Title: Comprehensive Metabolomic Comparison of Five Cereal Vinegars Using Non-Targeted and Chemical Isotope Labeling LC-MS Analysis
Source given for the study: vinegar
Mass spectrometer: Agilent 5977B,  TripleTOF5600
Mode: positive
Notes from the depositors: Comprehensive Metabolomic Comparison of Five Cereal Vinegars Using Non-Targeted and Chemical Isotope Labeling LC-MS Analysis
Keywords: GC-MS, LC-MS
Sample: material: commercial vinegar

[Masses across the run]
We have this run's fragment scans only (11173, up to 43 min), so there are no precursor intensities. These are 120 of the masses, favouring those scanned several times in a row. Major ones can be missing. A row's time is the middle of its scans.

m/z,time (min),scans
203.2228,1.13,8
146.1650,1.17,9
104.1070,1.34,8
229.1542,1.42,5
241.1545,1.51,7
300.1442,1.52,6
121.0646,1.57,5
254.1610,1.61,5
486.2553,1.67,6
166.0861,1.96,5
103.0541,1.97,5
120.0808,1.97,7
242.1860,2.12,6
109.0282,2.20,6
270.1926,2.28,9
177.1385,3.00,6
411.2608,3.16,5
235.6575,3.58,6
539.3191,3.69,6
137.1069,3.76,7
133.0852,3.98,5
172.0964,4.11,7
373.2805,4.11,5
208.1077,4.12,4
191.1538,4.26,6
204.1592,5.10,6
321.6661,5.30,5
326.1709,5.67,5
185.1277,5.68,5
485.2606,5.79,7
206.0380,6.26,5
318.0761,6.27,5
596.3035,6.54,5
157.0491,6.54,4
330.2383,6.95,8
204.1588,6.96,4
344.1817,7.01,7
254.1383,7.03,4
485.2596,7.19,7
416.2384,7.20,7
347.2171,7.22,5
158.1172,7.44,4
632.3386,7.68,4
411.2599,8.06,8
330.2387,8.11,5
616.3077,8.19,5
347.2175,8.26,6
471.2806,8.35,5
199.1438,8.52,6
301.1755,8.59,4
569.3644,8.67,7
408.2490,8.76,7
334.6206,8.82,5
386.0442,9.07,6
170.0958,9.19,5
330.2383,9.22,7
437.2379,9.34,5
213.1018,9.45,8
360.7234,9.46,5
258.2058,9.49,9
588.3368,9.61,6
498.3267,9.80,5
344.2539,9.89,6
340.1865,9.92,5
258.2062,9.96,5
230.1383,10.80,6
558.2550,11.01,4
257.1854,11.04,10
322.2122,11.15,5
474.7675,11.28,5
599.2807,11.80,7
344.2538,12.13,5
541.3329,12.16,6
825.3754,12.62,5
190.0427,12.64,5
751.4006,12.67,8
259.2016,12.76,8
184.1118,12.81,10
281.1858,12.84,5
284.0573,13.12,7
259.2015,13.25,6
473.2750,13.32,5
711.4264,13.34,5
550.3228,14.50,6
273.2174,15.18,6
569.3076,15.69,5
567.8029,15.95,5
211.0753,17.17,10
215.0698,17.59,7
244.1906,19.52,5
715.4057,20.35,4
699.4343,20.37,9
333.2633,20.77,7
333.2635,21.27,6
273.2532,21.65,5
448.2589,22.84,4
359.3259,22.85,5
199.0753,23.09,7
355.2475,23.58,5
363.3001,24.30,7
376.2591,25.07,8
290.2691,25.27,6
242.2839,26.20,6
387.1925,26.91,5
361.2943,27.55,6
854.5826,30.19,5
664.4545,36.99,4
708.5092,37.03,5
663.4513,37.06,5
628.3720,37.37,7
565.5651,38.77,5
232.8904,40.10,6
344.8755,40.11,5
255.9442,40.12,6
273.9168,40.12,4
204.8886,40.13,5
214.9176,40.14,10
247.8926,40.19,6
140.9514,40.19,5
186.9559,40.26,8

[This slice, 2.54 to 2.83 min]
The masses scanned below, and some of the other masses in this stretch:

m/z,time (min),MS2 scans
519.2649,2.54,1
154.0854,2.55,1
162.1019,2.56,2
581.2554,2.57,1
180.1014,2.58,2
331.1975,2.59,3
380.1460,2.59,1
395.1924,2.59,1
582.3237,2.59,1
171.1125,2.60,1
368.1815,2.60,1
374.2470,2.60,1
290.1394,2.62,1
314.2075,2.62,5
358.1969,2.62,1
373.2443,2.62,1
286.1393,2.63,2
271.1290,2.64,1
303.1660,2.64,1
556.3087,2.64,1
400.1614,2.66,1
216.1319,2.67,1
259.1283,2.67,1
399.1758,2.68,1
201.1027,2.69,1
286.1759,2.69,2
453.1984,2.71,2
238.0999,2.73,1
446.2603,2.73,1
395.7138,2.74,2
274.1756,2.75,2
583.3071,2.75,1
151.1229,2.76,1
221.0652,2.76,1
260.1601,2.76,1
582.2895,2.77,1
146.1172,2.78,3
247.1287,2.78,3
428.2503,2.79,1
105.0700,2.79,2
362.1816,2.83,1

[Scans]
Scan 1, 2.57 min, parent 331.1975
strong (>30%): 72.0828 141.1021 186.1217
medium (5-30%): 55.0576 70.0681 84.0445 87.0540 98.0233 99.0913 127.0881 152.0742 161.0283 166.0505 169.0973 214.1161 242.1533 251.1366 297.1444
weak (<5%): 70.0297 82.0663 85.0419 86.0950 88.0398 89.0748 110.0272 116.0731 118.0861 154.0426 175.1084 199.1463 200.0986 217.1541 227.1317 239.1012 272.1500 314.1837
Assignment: Best ion formula, uncertain: C14H27N4O5+. This ion alone may not settle the call.

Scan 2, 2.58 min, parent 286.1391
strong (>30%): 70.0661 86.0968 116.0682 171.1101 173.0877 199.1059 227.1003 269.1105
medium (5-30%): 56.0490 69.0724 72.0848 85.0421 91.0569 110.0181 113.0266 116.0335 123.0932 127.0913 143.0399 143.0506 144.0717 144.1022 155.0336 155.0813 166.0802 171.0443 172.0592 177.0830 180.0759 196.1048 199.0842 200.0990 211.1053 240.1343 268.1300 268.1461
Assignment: Low-mass fragments fit 116.0335 C4H6NO3+, 86.0968 C5H12N+, 70.0661 C4H8N+, 56.0490 C3H6N+.

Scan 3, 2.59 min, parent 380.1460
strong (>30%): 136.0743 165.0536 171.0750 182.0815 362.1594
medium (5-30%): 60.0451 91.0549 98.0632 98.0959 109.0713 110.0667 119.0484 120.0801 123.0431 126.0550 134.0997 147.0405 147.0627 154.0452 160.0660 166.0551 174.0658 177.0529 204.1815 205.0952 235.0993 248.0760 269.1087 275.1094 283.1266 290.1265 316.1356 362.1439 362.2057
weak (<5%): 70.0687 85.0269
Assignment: Low-mass fragments fit 98.0959 C6H12N+, 91.0549 C7H7+, 60.0451 C2H6NO+.

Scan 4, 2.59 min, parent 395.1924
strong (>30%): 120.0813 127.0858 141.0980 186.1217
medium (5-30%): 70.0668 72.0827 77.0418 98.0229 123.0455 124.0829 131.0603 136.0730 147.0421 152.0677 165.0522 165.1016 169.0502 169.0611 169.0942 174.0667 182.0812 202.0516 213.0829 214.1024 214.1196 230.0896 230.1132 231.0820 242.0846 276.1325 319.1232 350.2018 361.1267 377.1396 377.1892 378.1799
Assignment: Best ion formula, uncertain: C18H27N4O6+.

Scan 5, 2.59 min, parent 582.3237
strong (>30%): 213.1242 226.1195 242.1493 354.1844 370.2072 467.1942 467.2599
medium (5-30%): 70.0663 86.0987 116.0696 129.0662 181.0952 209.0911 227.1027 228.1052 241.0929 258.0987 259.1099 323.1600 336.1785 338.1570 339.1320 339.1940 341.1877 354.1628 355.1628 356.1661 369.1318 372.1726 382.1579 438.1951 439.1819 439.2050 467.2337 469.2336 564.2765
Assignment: Low-mass fragments fit 116.0696 C5H10NO2+, 70.0663 C4H8N+.

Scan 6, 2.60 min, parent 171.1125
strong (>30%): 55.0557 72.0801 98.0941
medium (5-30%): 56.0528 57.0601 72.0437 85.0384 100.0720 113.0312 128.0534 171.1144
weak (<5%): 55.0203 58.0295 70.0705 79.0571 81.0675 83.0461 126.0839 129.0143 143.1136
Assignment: Best ion formula, uncertain: C8H15N2O2+. The call may need more than this one scan.

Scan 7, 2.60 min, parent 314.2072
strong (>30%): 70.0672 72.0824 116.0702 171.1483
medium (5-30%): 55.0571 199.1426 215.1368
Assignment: Best ion formula, uncertain: C15H28N3O4+. The call may need more than this one scan. Much of the strong signal is not assigned to this ion.

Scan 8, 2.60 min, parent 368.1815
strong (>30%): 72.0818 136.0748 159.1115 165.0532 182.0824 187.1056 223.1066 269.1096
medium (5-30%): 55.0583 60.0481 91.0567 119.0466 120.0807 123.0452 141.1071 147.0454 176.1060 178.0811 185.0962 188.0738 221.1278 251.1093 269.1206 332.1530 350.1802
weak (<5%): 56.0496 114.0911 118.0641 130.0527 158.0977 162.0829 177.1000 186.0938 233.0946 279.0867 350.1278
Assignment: [M+H]+ of C17H25N3O6; a weak lead is Val-Ser-Tyr, CC(C)C(N)C(=O)NC(CO)C(=O)NC(Cc1ccc(O)cc1)C(=O)O or something close to it. Confidence 0.52. Likely class: Polypeptides.
Possible structures for C17H25N3O6 [M+H]+ (probability): 0.23 Val-Ser-Tyr, CC(C)C(N)C(=O)NC(CO)C(=O)NC(Cc1ccc(O)cc1)C(=O)O | 0.77 none of these
Peak assignments: 72.0818 C4H10N+ | 118.0641 C8H8N+ | 120.0807 C8H10N+ | 123.0452 C7H7O2+ | 136.0748 C8H10NO+ | 147.0454 C9H7O2+ | 165.0532 C7H7N3O2+• | 176.1060 C11H14NO+ | 182.0824 C9H12NO3+ | 185.0962 C13H13O+ | 221.1278 C12H17N2O2+ | 223.1066 C11H15N2O3+

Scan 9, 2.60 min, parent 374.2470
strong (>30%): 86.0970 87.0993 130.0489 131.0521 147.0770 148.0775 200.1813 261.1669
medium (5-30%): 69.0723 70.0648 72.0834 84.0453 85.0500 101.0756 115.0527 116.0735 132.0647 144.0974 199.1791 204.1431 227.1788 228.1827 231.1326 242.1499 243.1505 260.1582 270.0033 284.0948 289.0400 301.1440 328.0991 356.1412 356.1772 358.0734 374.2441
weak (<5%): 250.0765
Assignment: [M+H]+ of C17H32N4O5; a weak lead is Ile-Ile-Gln, CCC(C)C(N)C(=O)NC(C(=O)NC(CCC(N)=O)C(=O)O)C(C)CC or something close to it. Confidence 0.52. Likely class: Polypeptides. What was isolated is the M+1 isotope of that ion.

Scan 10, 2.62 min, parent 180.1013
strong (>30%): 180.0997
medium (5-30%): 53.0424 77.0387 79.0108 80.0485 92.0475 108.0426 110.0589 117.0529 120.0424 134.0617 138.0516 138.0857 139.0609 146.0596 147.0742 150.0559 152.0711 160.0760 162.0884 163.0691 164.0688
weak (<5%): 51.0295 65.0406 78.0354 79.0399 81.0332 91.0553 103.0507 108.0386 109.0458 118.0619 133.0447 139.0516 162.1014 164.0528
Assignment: Neutral losses: C2H4 to 152.0711. Low-mass fragments fit 91.0553 C7H7+, 77.0387 C6H5+.

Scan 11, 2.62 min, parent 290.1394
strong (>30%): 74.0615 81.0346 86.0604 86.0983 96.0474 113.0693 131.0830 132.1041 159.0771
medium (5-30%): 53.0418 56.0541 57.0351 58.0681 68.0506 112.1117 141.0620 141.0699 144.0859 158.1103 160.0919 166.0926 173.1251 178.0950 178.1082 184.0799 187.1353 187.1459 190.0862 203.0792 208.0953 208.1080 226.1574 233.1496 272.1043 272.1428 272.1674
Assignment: Low-mass fragments fit 141.0699 C11H9+, 112.1117 C7H14N+, 86.0604 C4H8NO+, 81.0346 C5H5O+, 68.0506 C4H6N+.

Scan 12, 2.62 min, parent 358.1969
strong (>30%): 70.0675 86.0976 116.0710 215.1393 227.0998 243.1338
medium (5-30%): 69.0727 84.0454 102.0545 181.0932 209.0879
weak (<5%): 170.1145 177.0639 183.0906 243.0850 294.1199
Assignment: Likely formula C16H27N3O6 ([M+H]+, ion C16H28N3O6+). Confidence 0.94.
Possible structures for C16H27N3O6 [M+H]+ (probability): 0.09 Glu-Leu-Pro, CC(C)CC(NC(=O)C(N)CCC(=O)O)C(=O)N1CCCC1C(=O)O | 0.05 Ile-Glu-Pro, CCC(C)C(N)C(=O)NC(CCC(=O)O)C(=O)N1CCCC1C(=O)O | 0.04 Leu-Glu-Pro, CC(C)CC(N)C(=O)NC(CCC(=O)O)C(=O)N1CCCC1C(=O)O | 0.03 Glu-Ile-Pro, CCC(C)C(NC(=O)C(N)CCC(=O)O)C(=O)N1CCCC1C(=O)O | 0.79 none of these
Peak assignments: 84.0454 C4H6NO+ | 86.0976 C5H12N+ | 102.0545 C4H8NO2+ | 116.0710 C5H10NO2+ | 183.0906 C12H11N2+ | 215.1393 C10H19N2O3+ | 243.1338 C11H19N2O4+

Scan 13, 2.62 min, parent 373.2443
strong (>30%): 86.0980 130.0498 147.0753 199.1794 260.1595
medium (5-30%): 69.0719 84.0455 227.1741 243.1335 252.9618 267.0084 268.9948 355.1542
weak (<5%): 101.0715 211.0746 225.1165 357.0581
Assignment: Ion formula C17H33N4O5+; adduct and structure open. Confidence 1.00. Likely class: Polypeptides.
Peak assignments: 84.0455 C4H6NO+ | 130.0498 C5H8NO3+ | 199.1794 C11H23N2O+ | 227.1741 C12H23N2O2+ | 243.1335 C11H19N2O4+ | 260.1595 C11H22N3O4+

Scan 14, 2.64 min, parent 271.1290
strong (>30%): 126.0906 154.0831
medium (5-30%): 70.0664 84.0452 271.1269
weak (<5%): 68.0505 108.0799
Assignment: Low-mass fragments fit 84.0452 C4H6NO+, 70.0664 C4H8N+.

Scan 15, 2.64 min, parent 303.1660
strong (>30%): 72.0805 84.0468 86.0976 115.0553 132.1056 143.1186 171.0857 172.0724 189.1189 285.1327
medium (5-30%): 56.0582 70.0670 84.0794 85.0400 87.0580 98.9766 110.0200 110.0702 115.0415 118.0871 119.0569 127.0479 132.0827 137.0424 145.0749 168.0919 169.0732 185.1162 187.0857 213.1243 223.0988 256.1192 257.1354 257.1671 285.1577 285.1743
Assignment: Best ion formula, uncertain: C12H23N4O5+. The call may need more than this one scan.

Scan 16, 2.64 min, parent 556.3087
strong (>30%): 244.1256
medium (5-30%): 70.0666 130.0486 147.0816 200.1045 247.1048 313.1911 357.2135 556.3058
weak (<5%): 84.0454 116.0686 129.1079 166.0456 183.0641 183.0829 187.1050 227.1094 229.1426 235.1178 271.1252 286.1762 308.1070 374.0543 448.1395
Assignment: Best ion formula, uncertain: C24H42N7O8+. Confidence 0.51.
Peak assignments: 147.0816 C10H11O+ | 244.1256 C5H18N5O6+ | 247.1048 C8H15N4O5+ | 313.1911 C19H25N2O2+ | 357.2135 C16H29N4O5+ | 556.3058 precursor

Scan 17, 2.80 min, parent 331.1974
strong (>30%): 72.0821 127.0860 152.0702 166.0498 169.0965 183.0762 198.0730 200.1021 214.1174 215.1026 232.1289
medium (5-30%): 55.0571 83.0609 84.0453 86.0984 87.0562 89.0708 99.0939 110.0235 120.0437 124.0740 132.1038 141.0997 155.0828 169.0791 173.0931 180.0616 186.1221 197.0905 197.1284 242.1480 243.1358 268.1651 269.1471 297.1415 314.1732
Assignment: Likely formula C14H26N4O5 ([M+H]+, ion C14H27N4O5+). Confidence 0.95.
Possible structures for C14H26N4O5 [M+H]+ (probability): 0.34 Val-Asn-Val, CC(C)C(N)C(=O)NC(CC(N)=O)C(=O)NC(C(=O)O)C(C)C | 0.66 none of these
Peak assignments: 72.0821 C4H10N+ | 83.0609 C4H7N2+ | 84.0453 C4H6NO+ | 87.0562 C3H7N2O+ | 89.0708 C3H9N2O+ | 110.0235 C5H4NO2+ | 120.0437 C7H6NO+ | 127.0860 C6H11N2O+ | 152.0702 C8H10NO2+ | 155.0828 C7H11N2O2+ | 166.0498 C8H8NO3+ | 169.0965 C8H13N2O2+ | 173.0931 C7H13N2O3+ | 180.0616 C4H10N3O5+ | 183.0762 C8H11N2O3+ | 197.1284 C10H17N2O2+ | 200.1021 C8H14N3O3+ | 214.1174 C9H16N3O3+ | 215.1026 C9H15N2O4+ | 232.1289 C9H18N3O4+ | 243.1358 C11H19N2O4+ | 268.1651 C13H22N3O3+ | 314.1732 C14H24N3O5+

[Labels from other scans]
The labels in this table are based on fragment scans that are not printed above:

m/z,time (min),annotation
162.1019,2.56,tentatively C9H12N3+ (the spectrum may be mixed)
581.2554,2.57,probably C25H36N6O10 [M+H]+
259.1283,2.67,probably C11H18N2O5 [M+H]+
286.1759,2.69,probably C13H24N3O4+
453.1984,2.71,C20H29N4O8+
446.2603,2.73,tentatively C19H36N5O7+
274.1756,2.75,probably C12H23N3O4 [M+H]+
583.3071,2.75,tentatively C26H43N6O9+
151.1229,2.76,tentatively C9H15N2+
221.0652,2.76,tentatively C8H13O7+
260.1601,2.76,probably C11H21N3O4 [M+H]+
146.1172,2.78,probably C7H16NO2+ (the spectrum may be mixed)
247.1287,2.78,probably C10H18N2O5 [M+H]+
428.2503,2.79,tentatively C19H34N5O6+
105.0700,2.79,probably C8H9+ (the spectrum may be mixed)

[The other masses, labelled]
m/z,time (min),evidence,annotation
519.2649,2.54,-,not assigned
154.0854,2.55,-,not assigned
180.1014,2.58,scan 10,not assigned
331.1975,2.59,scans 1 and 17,probably C14H26N4O5 [M+H]+
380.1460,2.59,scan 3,not assigned
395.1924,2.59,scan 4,tentatively C18H27N4O6+
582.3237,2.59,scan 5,not assigned
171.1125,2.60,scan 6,tentatively C8H15N2O2+
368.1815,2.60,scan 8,"tentatively Val-Ser-Tyr or an isomer, C17H25N3O6 [M+H]+"
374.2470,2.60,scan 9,perhaps an isotope peak of C17H33N4O5+
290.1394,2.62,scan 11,not assigned
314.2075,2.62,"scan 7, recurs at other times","tentatively C15H28N3O4+ (the spectrum may be mixed) (perhaps background, or a peak's tail)"
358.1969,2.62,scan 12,probably C16H27N3O6 [M+H]+
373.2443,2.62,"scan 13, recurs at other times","C17H33N4O5+ (perhaps background, or a peak's tail)"
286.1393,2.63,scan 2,not assigned
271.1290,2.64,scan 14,not assigned
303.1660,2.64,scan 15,tentatively C12H23N4O5+
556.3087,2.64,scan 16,tentatively C24H42N7O8+
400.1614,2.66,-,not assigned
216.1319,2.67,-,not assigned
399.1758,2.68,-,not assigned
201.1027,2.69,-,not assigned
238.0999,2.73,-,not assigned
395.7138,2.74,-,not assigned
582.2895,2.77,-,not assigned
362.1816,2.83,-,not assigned